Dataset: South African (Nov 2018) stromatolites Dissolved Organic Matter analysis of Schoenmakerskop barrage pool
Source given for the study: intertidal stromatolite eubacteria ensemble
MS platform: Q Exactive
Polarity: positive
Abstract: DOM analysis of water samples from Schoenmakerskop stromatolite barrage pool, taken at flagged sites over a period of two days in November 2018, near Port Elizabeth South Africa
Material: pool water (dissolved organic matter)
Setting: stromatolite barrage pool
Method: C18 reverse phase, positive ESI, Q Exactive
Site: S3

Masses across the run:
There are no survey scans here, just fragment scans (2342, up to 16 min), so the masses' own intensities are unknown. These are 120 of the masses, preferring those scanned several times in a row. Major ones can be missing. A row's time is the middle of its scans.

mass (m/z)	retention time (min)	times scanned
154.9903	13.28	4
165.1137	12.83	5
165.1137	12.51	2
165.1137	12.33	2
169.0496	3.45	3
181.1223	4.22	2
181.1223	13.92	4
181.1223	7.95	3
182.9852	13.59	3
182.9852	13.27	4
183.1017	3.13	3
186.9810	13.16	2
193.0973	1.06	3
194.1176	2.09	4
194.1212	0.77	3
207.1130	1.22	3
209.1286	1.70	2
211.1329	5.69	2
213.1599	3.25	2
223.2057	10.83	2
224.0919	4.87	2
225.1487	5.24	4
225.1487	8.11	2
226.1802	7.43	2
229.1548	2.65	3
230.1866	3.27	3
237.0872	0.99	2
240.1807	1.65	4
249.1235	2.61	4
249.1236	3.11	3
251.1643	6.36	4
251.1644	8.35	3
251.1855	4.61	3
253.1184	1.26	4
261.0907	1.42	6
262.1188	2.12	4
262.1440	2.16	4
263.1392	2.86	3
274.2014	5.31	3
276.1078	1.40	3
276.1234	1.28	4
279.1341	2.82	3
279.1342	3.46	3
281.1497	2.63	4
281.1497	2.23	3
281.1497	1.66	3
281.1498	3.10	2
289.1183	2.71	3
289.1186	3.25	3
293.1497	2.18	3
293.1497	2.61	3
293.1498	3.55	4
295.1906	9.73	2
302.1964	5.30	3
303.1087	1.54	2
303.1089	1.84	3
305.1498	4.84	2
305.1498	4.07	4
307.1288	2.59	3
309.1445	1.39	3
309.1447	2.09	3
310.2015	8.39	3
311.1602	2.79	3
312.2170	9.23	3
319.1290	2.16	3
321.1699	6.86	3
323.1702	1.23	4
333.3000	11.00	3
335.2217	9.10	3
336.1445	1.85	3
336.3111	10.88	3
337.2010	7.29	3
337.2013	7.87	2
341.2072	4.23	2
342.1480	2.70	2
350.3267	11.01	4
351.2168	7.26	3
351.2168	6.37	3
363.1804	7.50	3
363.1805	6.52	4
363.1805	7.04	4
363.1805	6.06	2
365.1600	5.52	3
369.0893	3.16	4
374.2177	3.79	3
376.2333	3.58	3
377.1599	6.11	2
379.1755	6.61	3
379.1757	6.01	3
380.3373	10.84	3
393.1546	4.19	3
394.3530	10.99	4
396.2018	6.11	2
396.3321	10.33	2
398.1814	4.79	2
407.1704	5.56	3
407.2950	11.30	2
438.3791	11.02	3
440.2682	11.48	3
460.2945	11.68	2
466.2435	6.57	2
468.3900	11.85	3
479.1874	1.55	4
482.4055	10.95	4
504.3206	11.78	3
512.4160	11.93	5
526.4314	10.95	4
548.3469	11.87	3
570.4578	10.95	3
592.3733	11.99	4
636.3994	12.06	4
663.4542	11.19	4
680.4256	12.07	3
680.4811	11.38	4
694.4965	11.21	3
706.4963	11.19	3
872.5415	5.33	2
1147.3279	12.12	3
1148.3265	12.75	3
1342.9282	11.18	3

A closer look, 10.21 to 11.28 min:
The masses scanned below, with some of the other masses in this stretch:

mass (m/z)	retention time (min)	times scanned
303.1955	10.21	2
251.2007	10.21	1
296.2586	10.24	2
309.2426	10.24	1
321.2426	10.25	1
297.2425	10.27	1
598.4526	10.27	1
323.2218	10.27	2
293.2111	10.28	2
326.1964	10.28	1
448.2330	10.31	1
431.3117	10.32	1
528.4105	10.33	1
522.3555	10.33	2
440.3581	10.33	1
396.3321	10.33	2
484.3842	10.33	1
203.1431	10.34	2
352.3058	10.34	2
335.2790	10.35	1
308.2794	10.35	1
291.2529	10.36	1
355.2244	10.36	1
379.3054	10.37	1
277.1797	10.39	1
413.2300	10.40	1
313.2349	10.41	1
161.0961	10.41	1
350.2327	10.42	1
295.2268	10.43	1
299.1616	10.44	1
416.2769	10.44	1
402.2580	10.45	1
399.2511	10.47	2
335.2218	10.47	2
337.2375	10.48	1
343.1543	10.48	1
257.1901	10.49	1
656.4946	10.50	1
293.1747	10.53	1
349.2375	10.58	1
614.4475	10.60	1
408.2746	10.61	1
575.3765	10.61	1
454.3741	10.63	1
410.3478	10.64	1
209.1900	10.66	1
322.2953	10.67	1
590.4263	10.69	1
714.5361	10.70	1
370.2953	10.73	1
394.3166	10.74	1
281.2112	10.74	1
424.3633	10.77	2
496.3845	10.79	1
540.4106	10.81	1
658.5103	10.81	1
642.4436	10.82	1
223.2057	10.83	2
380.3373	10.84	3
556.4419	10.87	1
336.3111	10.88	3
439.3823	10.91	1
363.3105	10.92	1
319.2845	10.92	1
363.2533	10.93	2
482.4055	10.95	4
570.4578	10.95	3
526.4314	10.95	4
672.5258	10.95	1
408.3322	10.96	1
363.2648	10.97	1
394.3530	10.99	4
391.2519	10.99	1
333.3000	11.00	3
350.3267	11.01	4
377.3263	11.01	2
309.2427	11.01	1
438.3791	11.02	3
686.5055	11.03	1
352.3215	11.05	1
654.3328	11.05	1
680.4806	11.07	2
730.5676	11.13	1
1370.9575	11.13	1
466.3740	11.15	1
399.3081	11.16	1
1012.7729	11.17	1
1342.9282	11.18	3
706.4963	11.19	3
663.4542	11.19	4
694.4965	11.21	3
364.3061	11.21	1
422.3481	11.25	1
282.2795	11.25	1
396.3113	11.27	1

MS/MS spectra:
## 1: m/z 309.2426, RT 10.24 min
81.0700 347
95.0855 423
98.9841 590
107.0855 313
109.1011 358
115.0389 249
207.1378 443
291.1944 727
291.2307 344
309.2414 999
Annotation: The ion is C19H33O3+.
Peaks:
m/z 81.0700 C6H9+
m/z 95.0855 C7H11+
m/z 107.0855 C8H11+
m/z 109.1011 C8H13+
m/z 115.0389 C5H7O3+
m/z 207.1378 C13H19O2+
m/z 309.2414 C19H33O3+ precursor

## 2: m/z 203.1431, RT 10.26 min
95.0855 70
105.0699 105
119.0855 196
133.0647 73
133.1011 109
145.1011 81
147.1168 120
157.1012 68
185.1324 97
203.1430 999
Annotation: The ion is C14H19O+.
Peaks:
m/z 95.0855 C7H11+
m/z 105.0699 C8H9+ loss of C6H10O
m/z 119.0855 C9H11+ loss of C5H8O
m/z 133.0647 C9H9O+ loss of C5H10
m/z 145.1011 C11H13+ loss of C3H6O
m/z 147.1168 C11H15+ loss of C3H4O
m/z 157.1012 C12H13+ loss of C2H6O
m/z 185.1324 C14H17+ loss of H2O
m/z 203.1430 C14H19O+ precursor

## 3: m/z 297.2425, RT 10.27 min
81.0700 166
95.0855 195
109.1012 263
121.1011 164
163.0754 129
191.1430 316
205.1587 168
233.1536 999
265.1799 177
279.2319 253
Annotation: The ion is C18H33O3+. Some main peaks are unassigned, so the spectrum may be mixed.

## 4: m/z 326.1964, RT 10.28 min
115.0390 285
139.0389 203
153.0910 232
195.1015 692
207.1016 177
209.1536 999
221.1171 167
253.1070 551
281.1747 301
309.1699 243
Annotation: C17H28NO5+; most likely C17H24O5 as [M+NH4]+. No structure assigned.
Peaks:
m/z 115.0390 C5H7O3+
m/z 139.0389 C7H7O3+
m/z 153.0910 C9H13O2+
m/z 195.1015 C11H15O3+
m/z 207.1016 C12H15O3+
m/z 209.1536 C13H21O2+
m/z 221.1171 C13H17O3+
m/z 253.1070 C13H17O5+ loss of C4H11N
m/z 281.1747 C16H25O4+ loss of CH3NO
m/z 309.1699 C17H25O5+ loss of NH3

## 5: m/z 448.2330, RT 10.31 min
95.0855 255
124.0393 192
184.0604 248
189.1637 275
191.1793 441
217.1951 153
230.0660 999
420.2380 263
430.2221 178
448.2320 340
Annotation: C24H34NO7+; most likely C24H33NO7 as [M+H]+. No structure assigned.
Peaks:
m/z 95.0855 C7H11+
m/z 124.0393 C6H6NO2+
m/z 184.0604 C8H10NO4+
m/z 189.1637 C14H21+
m/z 191.1793 C14H23+
m/z 217.1951 C16H25+
m/z 230.0660 C9H12NO6+
m/z 420.2380 C23H34NO6+ loss of CO
m/z 430.2221 C24H32NO6+ loss of H2O
m/z 448.2320 C24H34NO7+ precursor

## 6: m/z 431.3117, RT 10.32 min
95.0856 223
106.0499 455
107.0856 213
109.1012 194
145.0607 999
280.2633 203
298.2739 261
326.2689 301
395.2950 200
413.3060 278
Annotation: C22H43N2O6+; most likely C22H42N2O6 as [M+H]+. No structure assigned.
Peaks:
m/z 95.0856 C7H11+
m/z 106.0499 C3H8NO3+
m/z 107.0856 C8H11+
m/z 109.1012 C8H13+
m/z 145.0607 C5H9N2O3+
m/z 280.2633 C18H34NO+
m/z 298.2739 C18H36NO2+
m/z 326.2689 C19H36NO3+

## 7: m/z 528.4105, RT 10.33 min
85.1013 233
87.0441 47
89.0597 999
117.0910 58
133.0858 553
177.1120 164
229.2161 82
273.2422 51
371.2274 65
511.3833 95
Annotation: C26H58NO9+; most likely C26H54O9 as [M+NH4]+. No structure assigned. Class: Organooxygen compounds.
Chance of each structure for C26H54O9 [M+NH4]+:
0.46 CCCCCCCCCCOCCOCCOCCOCCOCCOCCOCCOCCO
0.05 CC(C)CCCCCCCOCCOCCOCCOCCOCCOCCOCCOCCO
0.49 something else
Peaks:
m/z 85.1013 C6H13+
m/z 87.0441 C4H7O2+
m/z 89.0597 C4H9O2+
m/z 117.0910 C6H13O2+
m/z 177.1120 C8H17O4+
m/z 229.2161 C14H29O2+
m/z 273.2422 C16H33O3+
m/z 371.2274 C16H35O9+
m/z 511.3833 C26H55O9+ loss of NH3

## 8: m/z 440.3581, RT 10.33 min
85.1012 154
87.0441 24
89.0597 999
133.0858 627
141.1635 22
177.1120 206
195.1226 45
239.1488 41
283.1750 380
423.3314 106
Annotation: C22H50NO7+; most likely C22H46O7 as [M+NH4]+. No structure assigned. Class: Organooxygen compounds.
Chance of each structure for C22H46O7 [M+NH4]+:
0.45 CCCCCCCCCCOCCOCCOCCOCCOCCOCCO
0.06 CC(C)CCCCCCCOCCOCCOCCOCCOCCOCCO
0.49 something else
Peaks:
m/z 85.1012 C6H13+
m/z 89.0597 C4H9O2+
m/z 177.1120 C8H17O4+
m/z 195.1226 C8H19O5+
m/z 239.1488 C10H23O6+
m/z 283.1750 C12H27O7+
m/z 423.3314 C22H47O7+ loss of NH3

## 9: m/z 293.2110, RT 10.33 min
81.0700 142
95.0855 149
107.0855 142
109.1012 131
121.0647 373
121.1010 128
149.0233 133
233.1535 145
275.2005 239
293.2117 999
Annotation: The ion is C18H29O3+.
Peaks:
m/z 81.0700 C6H9+
m/z 95.0855 C7H11+
m/z 107.0855 C8H11+
m/z 109.1012 C8H13+
m/z 121.0647 C8H9O+
m/z 233.1535 C15H21O2+ loss of C3H8O
m/z 275.2005 C18H27O2+ loss of H2O
m/z 293.2117 C18H29O3+ precursor

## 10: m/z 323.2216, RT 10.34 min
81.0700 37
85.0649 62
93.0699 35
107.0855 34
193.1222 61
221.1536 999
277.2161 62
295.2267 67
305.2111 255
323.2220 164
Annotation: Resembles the [M+H]+ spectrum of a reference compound (CC(C(=O)O)=C1CCC2(C)CCC(O)C(C)C2C1=O, m/z 267.1591); the precursor differs by +C4H8. That gives C19H30O4 ([M+H]+). The scaffold is a hypothesis.
Peaks:
m/z 81.0700 C6H9+
m/z 93.0699 C7H9+
m/z 107.0855 C8H11+
m/z 221.1536 C14H21O2+
m/z 277.2161 C18H29O2+ loss of CH2O2
m/z 305.2111 C19H29O3+ loss of H2O
m/z 323.2220 C19H31O4+ precursor

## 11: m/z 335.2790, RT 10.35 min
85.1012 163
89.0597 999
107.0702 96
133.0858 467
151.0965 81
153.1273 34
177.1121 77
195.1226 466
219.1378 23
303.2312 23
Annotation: C18H39O5+; most likely C18H38O5 as [M+H]+. No structure assigned. Class: Organooxygen compounds.
Peaks:
m/z 85.1012 C6H13+
m/z 107.0702 C4H11O3+
m/z 151.0965 C6H15O4+
m/z 195.1226 C8H19O5+

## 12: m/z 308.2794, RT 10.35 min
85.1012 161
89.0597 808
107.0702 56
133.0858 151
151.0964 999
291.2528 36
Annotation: Tentatively 2-[2-(2-decoxyethoxy)ethoxy]ethanol, CCCCCCCCCCOCCOCCOCCO or a related isomer (C16H34O4, [M+NH4]+).
Peaks:
m/z 85.1012 C6H13+
m/z 107.0702 C4H11O3+
m/z 151.0964 C6H15O4+

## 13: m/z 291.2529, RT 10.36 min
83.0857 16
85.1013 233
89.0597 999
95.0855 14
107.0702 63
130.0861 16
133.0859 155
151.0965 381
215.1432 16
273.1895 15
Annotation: Comes out with scan 12, and together they fit one molecule, C16H34O4, as [M+NH4]+ there and [M+H]+ here. That would make the ion C16H35O4+.
Peaks:
m/z 85.1013 C6H13+
m/z 107.0702 C4H11O3+
m/z 151.0965 C6H15O4+

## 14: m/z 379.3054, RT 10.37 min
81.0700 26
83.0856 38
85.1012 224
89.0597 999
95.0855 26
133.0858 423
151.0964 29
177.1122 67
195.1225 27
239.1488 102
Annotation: The ion is C20H43O6+.
Peaks:
m/z 85.1012 C6H13+
m/z 89.0597 C4H9O2+
m/z 177.1122 C8H17O4+
m/z 239.1488 C10H23O6+

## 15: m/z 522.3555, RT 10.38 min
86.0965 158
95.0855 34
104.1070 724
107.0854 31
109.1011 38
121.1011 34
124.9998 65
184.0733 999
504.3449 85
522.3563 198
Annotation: Level 3: LPC 18:1 | C26H52NO7P | [M+H]+.
Peaks:
m/z 86.0965 C5H12N+
m/z 104.1070 C5H14NO+
m/z 124.9998 C2H6O4P+
m/z 184.0733 C5H15NO4P+
m/z 504.3449 C26H51NO6P+ loss of H2O
m/z 522.3563 C26H53NO7P+ precursor

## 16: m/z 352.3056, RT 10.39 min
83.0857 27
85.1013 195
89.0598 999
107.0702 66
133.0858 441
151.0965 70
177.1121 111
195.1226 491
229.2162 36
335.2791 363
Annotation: Comes out with scan 11, and the two masses fit one molecule, C18H38O5, as [M+H]+ there and [M+NH4]+ here. That would make the ion C18H42NO5+.
Chance of each structure for C18H38O5 [M+NH4]+:
0.37 2-[2-[2-(2-decoxyethoxy)ethoxy]ethoxy]ethanol, CCCCCCCCCCOCCOCCOCCOCCO
0.05 2-[2-[2-[2-(8-methylnonoxy)ethoxy]ethoxy]ethoxy]ethanol, CC(C)CCCCCCCOCCOCCOCCOCCO
0.58 something else
Peaks:
m/z 85.1013 C6H13+
m/z 107.0702 C4H11O3+
m/z 151.0965 C6H15O4+
m/z 195.1226 C8H19O5+
m/z 335.2791 C18H39O5+ loss of NH3

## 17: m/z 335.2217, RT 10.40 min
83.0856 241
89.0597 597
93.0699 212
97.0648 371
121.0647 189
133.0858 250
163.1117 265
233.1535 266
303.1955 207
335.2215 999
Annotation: C20H31O4+; most likely C20H30O4 as [M+H]+. No structure assigned.
Peaks:
m/z 83.0856 C6H11+
m/z 93.0699 C7H9+
m/z 97.0648 C6H9O+
m/z 121.0647 C8H9O+
m/z 163.1117 C11H15O+
m/z 233.1535 C15H21O2+
m/z 303.1955 C19H27O3+ loss of CH4O
m/z 335.2215 C20H31O4+ precursor

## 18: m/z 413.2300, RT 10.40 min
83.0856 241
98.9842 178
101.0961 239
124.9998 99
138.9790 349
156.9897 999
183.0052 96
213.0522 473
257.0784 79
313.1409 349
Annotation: C18H38O8P+; most likely C18H37O8P as [M+H]+. No structure assigned.
Chance of each structure for C18H37O8P [M+H]+:
0.17 CCCCOCCOP(=O)(OCCOCCCC)OCC(=O)OCCCC (in silico)
0.83 something else
Peaks:
m/z 83.0856 C6H11+
m/z 98.9842 H4O4P+
m/z 101.0961 C6H13O+
m/z 124.9998 C2H6O4P+
m/z 138.9790 C2H4O5P+
m/z 156.9897 C2H6O6P+
m/z 183.0052 C4H8O6P+
m/z 213.0522 C6H14O6P+
m/z 257.0784 C8H18O7P+
m/z 313.1409 C12H26O7P+

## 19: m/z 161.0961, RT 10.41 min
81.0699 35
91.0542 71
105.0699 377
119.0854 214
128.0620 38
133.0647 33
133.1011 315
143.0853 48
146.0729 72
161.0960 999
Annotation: The ion is C11H13O+.
Peaks:
m/z 81.0699 C6H9+ loss of C5H4O
m/z 91.0542 C7H7+ loss of C4H6O
m/z 105.0699 C8H9+ loss of C3H4O
m/z 119.0854 C9H11+ loss of C2H2O
m/z 128.0620 C10H8+•
m/z 133.0647 C9H9O+ loss of C2H4
m/z 143.0853 C11H11+ loss of H2O
m/z 146.0729 C10H10O+•
m/z 161.0960 C11H13O+ precursor

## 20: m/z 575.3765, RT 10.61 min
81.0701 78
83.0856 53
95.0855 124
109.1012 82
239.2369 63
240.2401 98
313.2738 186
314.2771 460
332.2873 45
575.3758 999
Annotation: C28H56NaO10+; most likely C28H56O10 as [M+Na]+. No structure assigned. This ion alone may not settle the call.
Peaks:
m/z 81.0701 C6H9+
m/z 83.0856 C6H11+
m/z 95.0855 C7H11+
m/z 109.1012 C8H13+
m/z 239.2369 C16H31O+
m/z 313.2738 C19H37O3+
m/z 575.3758 C28H56NaO10+ precursor

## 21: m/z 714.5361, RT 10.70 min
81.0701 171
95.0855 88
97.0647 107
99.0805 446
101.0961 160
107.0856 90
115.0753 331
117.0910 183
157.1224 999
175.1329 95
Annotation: Ion formula probably C36H76NO12+.
Chance of each structure for C36H72O12 [M+NH4]+:
0.17 C=CCOCC(C)OCC(C)OCC(C)OCC(C)OCC(C)OCC(C)OCC(C)OCC(C)OCC(C)OCC(C)OCC(C)O (in silico)
0.83 something else
Peaks:
m/z 81.0701 C6H9+
m/z 95.0855 C7H11+
m/z 97.0647 C6H9O+
m/z 99.0805 C6H11O+
m/z 101.0961 C6H13O+
m/z 107.0856 C8H11+
m/z 115.0753 C6H11O2+
m/z 117.0910 C6H13O2+
m/z 157.1224 C9H17O2+
m/z 175.1329 C9H19O3+

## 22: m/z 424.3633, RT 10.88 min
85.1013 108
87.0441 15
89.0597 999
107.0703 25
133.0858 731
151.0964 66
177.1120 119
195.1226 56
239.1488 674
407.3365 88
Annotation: Tentatively Laureth-5, CCCCCCCCCCCCOCCOCCOCCOCCOCCO or a related isomer (C22H46O6, [M+NH4]+). Class: Organooxygen compounds.
Peaks:
m/z 85.1013 C6H13+
m/z 151.0964 C6H15O4+
m/z 195.1226 C8H19O5+
m/z 239.1488 C10H23O6+
m/z 407.3365 C22H47O6+ loss of NH3

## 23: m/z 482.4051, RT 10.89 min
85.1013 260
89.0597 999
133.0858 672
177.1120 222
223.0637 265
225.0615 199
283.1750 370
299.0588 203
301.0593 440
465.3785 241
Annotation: C25H56NO7+; most likely C25H52O7 as [M+NH4]+. No structure assigned. Class: Organooxygen compounds. A better scan would help confirm this.
Chance of each structure for C25H52O7 [M+NH4]+:
0.22 CCCCCCCCCCCCCOCCOCCOCCOCCOCCOCCO
0.06 CCCCCCCCCCCC(C)OCCOCCOCCOCCOCCOCCO (in silico)
0.72 something else
Peaks:
m/z 85.1013 C6H13+
m/z 283.1750 C12H27O7+
m/z 465.3785 C25H53O7+ loss of NH3

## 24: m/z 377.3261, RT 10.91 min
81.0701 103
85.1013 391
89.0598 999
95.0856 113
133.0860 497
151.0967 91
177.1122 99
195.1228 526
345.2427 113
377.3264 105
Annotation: Tentatively 2-[2-[2-(2-tridecoxyethoxy)ethoxy]ethoxy]ethanol, CCCCCCCCCCCCCOCCOCCOCCOCCO or a related isomer (C21H44O5, [M+H]+).
Peaks:
m/z 81.0701 C6H9+
m/z 85.1013 C6H13+
m/z 95.0856 C7H11+
m/z 151.0967 C6H15O4+
m/z 195.1228 C8H19O5+
m/z 377.3264 C21H45O5+ precursor

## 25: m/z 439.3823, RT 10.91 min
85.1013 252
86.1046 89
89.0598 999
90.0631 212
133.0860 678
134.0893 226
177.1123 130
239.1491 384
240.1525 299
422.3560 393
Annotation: Precursor loses NH3 to 422.3560. Low-mass fragments fit 89.0598 C4H9O2+, 85.1013 C6H13+. Formula: undetermined. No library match.

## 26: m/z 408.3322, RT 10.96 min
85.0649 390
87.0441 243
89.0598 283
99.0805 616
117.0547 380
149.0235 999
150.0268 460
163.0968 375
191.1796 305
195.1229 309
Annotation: Ion formula probably C21H46NO6+.
Peaks:
m/z 85.0649 C5H9O+
m/z 87.0441 C4H7O2+
m/z 99.0805 C6H11O+
m/z 117.0547 C5H9O3+
m/z 163.0968 C7H15O4+
m/z 191.1796 C14H23+
m/z 195.1229 C8H19O5+

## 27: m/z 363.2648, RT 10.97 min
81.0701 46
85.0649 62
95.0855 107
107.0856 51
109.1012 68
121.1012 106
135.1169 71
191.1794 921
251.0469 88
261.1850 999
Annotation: Ion formula probably C21H35N2O3+.
Peaks:
m/z 81.0701 C6H9+
m/z 85.0649 C5H9O+
m/z 95.0855 C7H11+
m/z 107.0856 C8H11+
m/z 109.1012 C8H13+
m/z 135.1169 C10H15+
m/z 191.1794 C14H23+
m/z 261.1850 C17H25O2+

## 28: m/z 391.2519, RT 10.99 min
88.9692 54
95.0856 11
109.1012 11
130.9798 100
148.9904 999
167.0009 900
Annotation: C20H39O5S+; most likely C20H38O5S as [M+H]+. No structure assigned.
Chance of each structure for C20H38O5S [M+H]+:
0.13 CCCCC(CC)COC(=O)CS(=O)CC(=O)OCC(CC)CCCC (in silico)
0.04 bis(2-ethylhexyl) 2-hydroxysulfanylbutanedioate, CCCCC(CC)COC(=O)CC(SO)C(=O)OCC(CC)CCCC
0.83 something else
Peaks:
m/z 88.9692 C2HO2S+
m/z 130.9798 C4H3O3S+
m/z 148.9904 C4H5O4S+
m/z 167.0009 C4H7O5S+

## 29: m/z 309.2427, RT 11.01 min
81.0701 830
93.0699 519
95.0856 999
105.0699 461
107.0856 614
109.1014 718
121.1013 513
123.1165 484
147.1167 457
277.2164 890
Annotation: Tentatively the lipid MG 16:2 (C19H34O4, [M+H-H2O]+).
Peaks:
m/z 81.0701 C6H9+
m/z 93.0699 C7H9+
m/z 95.0856 C7H11+
m/z 105.0699 C8H9+
m/z 107.0856 C8H11+
m/z 109.1014 C8H13+
m/z 123.1165 C9H15+
m/z 147.1167 C11H15+
m/z 277.2164 C18H29O2+ loss of CH4O

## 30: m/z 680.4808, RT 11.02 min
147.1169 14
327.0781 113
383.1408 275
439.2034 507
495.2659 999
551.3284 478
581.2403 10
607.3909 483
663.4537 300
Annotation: [M+NH4]+ of C42H63O4P, probably Tris(2,4-di-tert-butylphenyl)phosphate, CC(C)(C)c1ccc(OP(=O)(Oc2ccc(C(C)(C)C)cc2C(C)(C)C)Oc2ccc(C(C)(C)C)cc2C(C)(C)C)c(C(C)(C)C)c1. Class: Organic phosphoric acids and derivatives.
Chance of each structure for C42H63O4P [M+NH4]+:
0.84 Tris(2,4-di-tert-butylphenyl)phosphate, CC(C)(C)c1ccc(OP(=O)(Oc2ccc(C(C)(C)C)cc2C(C)(C)C)Oc2ccc(C(C)(C)C)cc2C(C)(C)C)c(C(C)(C)C)c1
0.16 something else
Peaks:
m/z 327.0781 C18H16O4P+
m/z 383.1408 C22H24O4P+
m/z 439.2034 C26H32O4P+
m/z 495.2659 C30H40O4P+
m/z 551.3284 C34H48O4P+
m/z 607.3909 C38H56O4P+ loss of C4H11N
m/z 663.4537 C42H64O4P+ loss of NH3

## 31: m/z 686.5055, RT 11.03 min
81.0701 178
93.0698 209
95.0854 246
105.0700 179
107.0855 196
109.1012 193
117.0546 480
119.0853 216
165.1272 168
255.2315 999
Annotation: C34H72NO12+; most likely C34H68O12 as [M+NH4]+. No structure assigned. A better scan would help confirm this.
Chance of each structure for C34H68O12 [M+NH4]+:
0.38 CCCCCCCCCCCCCC(=O)OCCOCCOCCOCCOCCOCCOCCOCCOCCOCCO
0.62 something else
Peaks:
m/z 81.0701 C6H9+
m/z 93.0698 C7H9+
m/z 95.0854 C7H11+
m/z 105.0700 C8H9+
m/z 107.0855 C8H11+
m/z 109.1012 C8H13+
m/z 117.0546 C5H9O3+
m/z 119.0853 C9H11+
m/z 165.1272 C11H17O+
m/z 255.2315 C16H31O2+

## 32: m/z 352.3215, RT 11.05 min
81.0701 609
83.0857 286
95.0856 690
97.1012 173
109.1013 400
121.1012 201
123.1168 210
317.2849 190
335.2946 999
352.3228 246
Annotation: Tentatively the lipid FA 22:3 (C22H38O2, [M+NH4]+).
Peaks:
m/z 81.0701 C6H9+
m/z 83.0857 C6H11+
m/z 95.0856 C7H11+
m/z 97.1012 C7H13+
m/z 109.1013 C8H13+
m/z 123.1168 C9H15+
m/z 335.2946 C22H39O2+ loss of NH3
m/z 352.3228 C22H42NO2+ precursor

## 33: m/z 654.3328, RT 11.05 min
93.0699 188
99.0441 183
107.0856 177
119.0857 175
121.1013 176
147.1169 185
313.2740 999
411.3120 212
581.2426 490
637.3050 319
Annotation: Ion formula probably C33H54NO8P2+. A better scan would help confirm this.
Peaks:
m/z 93.0699 C7H9+
m/z 99.0441 C5H7O2+
m/z 107.0856 C8H11+
m/z 119.0857 C9H11+
m/z 147.1169 C11H15+
m/z 313.2740 C19H37O3+
m/z 581.2426 C29H43O8P2+ loss of C4H11N
m/z 637.3050 C33H51O8P2+ loss of NH3

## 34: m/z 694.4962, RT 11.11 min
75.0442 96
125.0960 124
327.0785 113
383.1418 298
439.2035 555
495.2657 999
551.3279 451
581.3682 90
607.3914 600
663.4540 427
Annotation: Precursor loses CH5N to 663.4540. Low-mass fragments fit 125.0960 C8H13O+, 75.0442 C3H7O2+. Formula: undetermined. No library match.

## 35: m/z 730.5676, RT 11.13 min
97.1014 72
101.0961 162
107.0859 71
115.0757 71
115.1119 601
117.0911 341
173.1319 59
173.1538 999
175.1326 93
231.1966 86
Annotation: C37H80NO12+; most likely C37H76O12 as [M+NH4]+. No structure assigned.
Chance of each structure for C37H76O12 [M+NH4]+:
0.38 CCCCOCC(C)OCC(C)OCC(C)OCC(C)OCC(C)OCC(C)OCC(C)OCC(C)OCC(C)OCC(C)OCC(C)O
0.13 CCCCOC(C)COC(C)COC(C)COC(C)COC(C)COC(C)COC(C)COC(C)COC(C)COC(C)COC(C)CO
0.03 CCCCOCCCOCCCOCCCOCCCOCCCOCCCOCCCOCCCOCCCOCCCOCCCO
0.46 something else
Peaks:
m/z 97.1014 C7H13+
m/z 101.0961 C6H13O+
m/z 107.0859 C8H11+
m/z 115.0757 C6H11O2+
m/z 115.1119 C7H15O+
m/z 117.0911 C6H13O2+
m/z 173.1319 C13H17+
m/z 173.1538 C10H21O2+
m/z 175.1326 C9H19O3+

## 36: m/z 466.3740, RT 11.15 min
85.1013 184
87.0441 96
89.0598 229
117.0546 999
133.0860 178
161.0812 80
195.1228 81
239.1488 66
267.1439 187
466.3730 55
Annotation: Tentatively CCCCCCCCCCCCCOCCOCCOCCOCCOCC(=O)OC or a related isomer (C24H48O7, [M+NH4]+).
Peaks:
m/z 85.1013 C6H13+
m/z 87.0441 C4H7O2+
m/z 117.0546 C5H9O3+
m/z 161.0812 C7H13O4+
m/z 195.1228 C8H19O5+
m/z 239.1488 C10H23O6+
m/z 267.1439 C11H23O7+
m/z 466.3730 C24H52NO7+ precursor

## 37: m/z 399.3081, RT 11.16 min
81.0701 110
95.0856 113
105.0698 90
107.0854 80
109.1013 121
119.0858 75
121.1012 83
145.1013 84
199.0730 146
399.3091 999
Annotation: C21H44NaO5+; most likely C21H44O5 as [M+Na]+. No structure assigned. This ion alone may not settle the call.
Peaks:
m/z 81.0701 C6H9+
m/z 95.0856 C7H11+
m/z 105.0698 C8H9+
m/z 107.0854 C8H11+
m/z 109.1013 C8H13+
m/z 119.0858 C9H11+
m/z 145.1013 C11H13+
m/z 399.3091 C21H44NaO5+ precursor

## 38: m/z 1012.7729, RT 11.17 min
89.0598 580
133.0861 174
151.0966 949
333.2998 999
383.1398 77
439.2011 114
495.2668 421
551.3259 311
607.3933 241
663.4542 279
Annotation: Low-mass fragments fit 151.0966 C6H15O4+, 89.0598 C4H9O2+. Formula: undetermined. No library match.

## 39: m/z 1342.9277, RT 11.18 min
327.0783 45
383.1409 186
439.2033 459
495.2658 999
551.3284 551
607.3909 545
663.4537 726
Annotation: Ion formula probably C84H130NO8P2+. This ion alone may not settle the call. Some main peaks are unassigned, so the spectrum may be mixed.

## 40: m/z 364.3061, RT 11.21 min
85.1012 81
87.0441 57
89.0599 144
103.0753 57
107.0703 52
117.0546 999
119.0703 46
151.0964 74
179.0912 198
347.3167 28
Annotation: Tentatively methyl 2-[2-(2-dodecoxyethoxy)ethoxy]acetate, CCCCCCCCCCCCOCCOCCOCC(=O)OC or a related isomer (C19H38O5, [M+NH4]+).
Peaks:
m/z 85.1012 C6H13+
m/z 87.0441 C4H7O2+
m/z 103.0753 C5H11O2+
m/z 107.0703 C4H11O3+
m/z 117.0546 C5H9O3+
m/z 119.0703 C5H11O3+
m/z 151.0964 C6H15O4+
m/z 179.0912 C7H15O5+

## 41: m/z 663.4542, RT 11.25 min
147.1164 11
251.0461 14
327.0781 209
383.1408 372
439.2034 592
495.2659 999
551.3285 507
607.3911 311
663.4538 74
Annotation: [M+H]+, C42H63O4P, CC(C)(C)c1ccc(OP(=O)(Oc2ccc(C(C)(C)C)cc2C(C)(C)C)Oc2ccc(C(C)(C)C)cc2C(C)(C)C)c(C(C)(C)C)c1, Tris(2,4-di-tert-butylphenyl)phosphate [level 2].
Peaks:
m/z 383.1408 C22H24O4P+
m/z 439.2034 C26H32O4P+
m/z 495.2659 C30H40O4P+
m/z 551.3285 C34H48O4P+
m/z 607.3911 C38H56O4P+ loss of C4H8
m/z 663.4538 C42H64O4P+ precursor

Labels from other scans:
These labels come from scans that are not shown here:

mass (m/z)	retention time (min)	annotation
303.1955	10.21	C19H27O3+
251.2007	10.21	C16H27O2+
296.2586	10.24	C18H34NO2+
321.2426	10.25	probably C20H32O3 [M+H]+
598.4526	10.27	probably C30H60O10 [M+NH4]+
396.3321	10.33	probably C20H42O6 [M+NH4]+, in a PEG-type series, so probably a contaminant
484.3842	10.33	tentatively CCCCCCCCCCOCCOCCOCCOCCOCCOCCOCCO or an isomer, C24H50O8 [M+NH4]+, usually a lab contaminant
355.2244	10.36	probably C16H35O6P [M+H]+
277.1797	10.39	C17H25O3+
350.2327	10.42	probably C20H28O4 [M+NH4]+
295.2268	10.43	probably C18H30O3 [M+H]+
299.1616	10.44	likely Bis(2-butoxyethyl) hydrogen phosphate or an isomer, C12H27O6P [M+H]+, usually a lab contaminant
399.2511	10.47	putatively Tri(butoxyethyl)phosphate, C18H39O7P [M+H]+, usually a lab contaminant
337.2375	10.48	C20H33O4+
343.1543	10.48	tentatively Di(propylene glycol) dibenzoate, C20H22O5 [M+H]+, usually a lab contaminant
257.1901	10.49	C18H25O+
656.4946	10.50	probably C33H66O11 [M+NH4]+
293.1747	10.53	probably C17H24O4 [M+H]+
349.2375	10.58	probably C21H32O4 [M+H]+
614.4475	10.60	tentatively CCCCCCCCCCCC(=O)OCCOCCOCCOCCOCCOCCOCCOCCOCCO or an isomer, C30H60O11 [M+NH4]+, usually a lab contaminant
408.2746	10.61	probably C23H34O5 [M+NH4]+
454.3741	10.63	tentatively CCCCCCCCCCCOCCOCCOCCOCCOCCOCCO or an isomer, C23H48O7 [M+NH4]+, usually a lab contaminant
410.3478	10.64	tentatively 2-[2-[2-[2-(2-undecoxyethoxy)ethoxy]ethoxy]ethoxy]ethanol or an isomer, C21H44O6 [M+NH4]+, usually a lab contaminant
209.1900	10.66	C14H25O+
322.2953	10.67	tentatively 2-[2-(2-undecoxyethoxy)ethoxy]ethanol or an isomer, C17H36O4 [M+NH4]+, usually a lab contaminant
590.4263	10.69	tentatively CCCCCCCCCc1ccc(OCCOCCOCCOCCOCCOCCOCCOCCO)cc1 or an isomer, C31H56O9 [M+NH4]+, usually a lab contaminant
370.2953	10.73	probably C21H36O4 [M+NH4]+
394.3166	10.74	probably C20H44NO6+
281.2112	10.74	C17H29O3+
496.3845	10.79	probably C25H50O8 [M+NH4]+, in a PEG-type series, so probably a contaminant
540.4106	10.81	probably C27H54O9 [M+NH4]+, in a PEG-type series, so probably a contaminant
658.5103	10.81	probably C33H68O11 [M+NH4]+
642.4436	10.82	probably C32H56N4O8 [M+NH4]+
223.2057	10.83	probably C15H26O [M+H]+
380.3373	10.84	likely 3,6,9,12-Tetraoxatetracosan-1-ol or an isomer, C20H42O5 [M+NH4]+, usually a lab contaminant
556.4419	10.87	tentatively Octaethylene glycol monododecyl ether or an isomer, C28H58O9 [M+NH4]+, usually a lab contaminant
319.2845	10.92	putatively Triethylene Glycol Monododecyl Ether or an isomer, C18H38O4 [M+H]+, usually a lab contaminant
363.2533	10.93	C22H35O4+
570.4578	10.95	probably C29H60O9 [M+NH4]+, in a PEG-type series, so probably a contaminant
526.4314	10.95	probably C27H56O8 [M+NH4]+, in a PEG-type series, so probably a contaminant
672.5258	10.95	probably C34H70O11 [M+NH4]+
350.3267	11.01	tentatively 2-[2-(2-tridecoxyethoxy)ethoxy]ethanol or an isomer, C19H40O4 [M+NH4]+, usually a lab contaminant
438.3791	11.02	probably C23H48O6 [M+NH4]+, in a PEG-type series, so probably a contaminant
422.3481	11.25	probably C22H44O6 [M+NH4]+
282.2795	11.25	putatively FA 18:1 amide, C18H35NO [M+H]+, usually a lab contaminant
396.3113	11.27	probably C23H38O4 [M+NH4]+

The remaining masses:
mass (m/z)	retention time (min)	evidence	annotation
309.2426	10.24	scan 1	C19H33O3+
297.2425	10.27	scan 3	probably C18H33O3+ (the spectrum may be mixed)
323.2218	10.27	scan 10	probably C19H30O4 [M+H]+
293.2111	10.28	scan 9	C18H29O3+
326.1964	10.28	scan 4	probably C17H24O5 [M+NH4]+
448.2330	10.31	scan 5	probably C24H33NO7 [M+H]+
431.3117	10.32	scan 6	probably C22H42N2O6 [M+H]+
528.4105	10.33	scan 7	probably C26H54O9 [M+NH4]+, in a PEG-type series, so probably a contaminant
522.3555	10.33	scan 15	LPC 18:1, C26H52NO7P [M+H]+
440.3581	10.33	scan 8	probably C22H46O7 [M+NH4]+, in a PEG-type series, so probably a contaminant
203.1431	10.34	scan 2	C14H19O+
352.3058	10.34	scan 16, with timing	probably [M+NH4]+ of the molecule that gives 335.2790 (C18H38O5)
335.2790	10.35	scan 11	probably C18H38O5 [M+H]+
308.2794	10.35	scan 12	tentatively 2-[2-(2-decoxyethoxy)ethoxy]ethanol or an isomer, C16H34O4 [M+NH4]+, usually a lab contaminant
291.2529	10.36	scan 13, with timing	probably [M+H]+ of the molecule that gives 308.2794 (tentatively 2-[2-(2-decoxyethoxy)ethoxy]ethanol or an isomer), usually a lab contaminant
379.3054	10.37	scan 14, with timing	probably [M+H]+ of the molecule that gives 396.3321 (C20H42O6), in a PEG-type series, so probably a contaminant
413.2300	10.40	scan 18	probably C18H37O8P [M+H]+
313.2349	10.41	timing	probably [M+Na]+ of the molecule that gives 308.2794 (tentatively 2-[2-(2-decoxyethoxy)ethoxy]ethanol or an isomer), usually a lab contaminant
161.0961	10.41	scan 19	C11H13O+
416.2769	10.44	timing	probably [M+NH4]+ of the molecule that gives 399.2511 (putatively Tri(butoxyethyl)phosphate), usually a lab contaminant
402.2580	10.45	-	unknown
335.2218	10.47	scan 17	probably C20H30O4 [M+H]+
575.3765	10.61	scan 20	probably C28H56O10 [M+Na]+
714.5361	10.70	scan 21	tentatively C36H76NO12+
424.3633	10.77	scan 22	tentatively Laureth-5 or an isomer, C22H46O6 [M+NH4]+, usually a lab contaminant
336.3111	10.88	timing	probably [M+NH4]+ of the molecule that gives 319.2845 (putatively Triethylene Glycol Monododecyl Ether or an isomer), usually a lab contaminant
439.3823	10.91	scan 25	unknown
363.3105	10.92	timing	probably [M+H]+ of the molecule that gives 380.3373 (likely 3,6,9,12-Tetraoxatetracosan-1-ol or an isomer), usually a lab contaminant
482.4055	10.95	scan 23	probably C25H52O7 [M+NH4]+, in a PEG-type series, so probably a contaminant
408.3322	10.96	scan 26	tentatively C21H46NO6+, in a PEG-type series, so probably a contaminant
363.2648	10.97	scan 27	tentatively C21H35N2O3+
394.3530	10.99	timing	probably [M+NH4]+ of the molecule that gives 377.3263 (C21H44O5), usually a lab contaminant
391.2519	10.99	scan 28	probably C20H38O5S [M+H]+
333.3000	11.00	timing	probably [M+H]+ of the molecule that gives 350.3267 (tentatively 2-[2-(2-tridecoxyethoxy)ethoxy]ethanol or an isomer), usually a lab contaminant
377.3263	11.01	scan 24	tentatively 2-[2-[2-(2-tridecoxyethoxy)ethoxy]ethoxy]ethanol or an isomer, C21H44O5 [M+H]+, usually a lab contaminant
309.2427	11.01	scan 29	tentatively MG 16:2, C19H34O4 [M+H-H2O]+
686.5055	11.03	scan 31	probably C34H68O12 [M+NH4]+
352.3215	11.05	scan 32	tentatively FA 22:3, C22H38O2 [M+NH4]+
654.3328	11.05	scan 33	tentatively C33H54NO8P2+
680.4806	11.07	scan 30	likely Tris(2,4-di-tert-butylphenyl)phosphate, C42H63O4P [M+NH4]+, usually a lab contaminant
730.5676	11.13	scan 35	probably C37H76O12 [M+NH4]+
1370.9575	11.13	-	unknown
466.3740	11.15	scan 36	tentatively CCCCCCCCCCCCCOCCOCCOCCOCCOCC(=O)OC or an isomer, C24H48O7 [M+NH4]+, usually a lab contaminant
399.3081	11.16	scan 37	probably C21H44O5 [M+Na]+
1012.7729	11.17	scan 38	unknown
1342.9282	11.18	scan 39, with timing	probably [2M+NH4]+ of the molecule that gives 663.4542 (putatively Tris(2,4-di-tert-butylphenyl)phosphate), usually a lab contaminant
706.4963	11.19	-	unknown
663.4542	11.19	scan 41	putatively Tris(2,4-di-tert-butylphenyl)phosphate, C42H63O4P [M+H]+, usually a lab contaminant
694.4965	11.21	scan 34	unknown
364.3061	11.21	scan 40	tentatively methyl 2-[2-(2-dodecoxyethoxy)ethoxy]acetate or an isomer, C19H38O5 [M+NH4]+, usually a lab contaminant

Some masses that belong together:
- At 10.33 min, 2 masses probably come from one molecule, C20H42O6, in a PEG-type series, so probably a contaminant: 396.3321 [M+NH4]+ and 379.3054 [M+H]+.
- At 10.35 min, 2 masses probably come from one molecule, C18H38O5: 335.2790 [M+H]+ and 352.3058 [M+NH4]+.
- At 10.35 min, 3 masses probably come from one molecule, tentatively 2-[2-(2-decoxyethoxy)ethoxy]ethanol or an isomer (C16H34O4), usually a lab contaminant: 308.2794 [M+NH4]+, 291.2529 [M+H]+ and 313.2349 [M+Na]+.
- At 10.47 min, 2 masses probably come from one molecule, putatively Tri(butoxyethyl)phosphate (C18H39O7P), usually a lab contaminant: 399.2511 [M+H]+ and 416.2769 [M+NH4]+.
- At 10.84 min, 2 masses probably come from one molecule, likely 3,6,9,12-Tetraoxatetracosan-1-ol or an isomer (C20H42O5), usually a lab contaminant: 380.3373 [M+NH4]+ and 363.3105 [M+H]+.
- At 10.92 min, 2 masses probably come from one molecule, putatively Triethylene Glycol Monododecyl Ether or an isomer (C18H38O4), usually a lab contaminant: 319.2845 [M+H]+ and 336.3111 [M+NH4]+.
- At 11.01 min, 2 masses probably come from one molecule, tentatively 2-[2-(2-tridecoxyethoxy)ethoxy]ethanol or an isomer (C19H40O4), usually a lab contaminant: 350.3267 [M+NH4]+ and 333.3000 [M+H]+.
- At 11.01 min, 2 masses probably come from one molecule, tentatively 2-[2-[2-(2-tridecoxyethoxy)ethoxy]ethoxy]ethanol or an isomer (C21H44O5), usually a lab contaminant: 377.3263 [M+H]+ and 394.3530 [M+NH4]+.
- At 11.19 min, 2 masses probably come from one molecule, putatively Tris(2,4-di-tert-butylphenyl)phosphate (C42H63O4P), usually a lab contaminant: 663.4542 [M+H]+ and 1342.9282 [2M+NH4]+.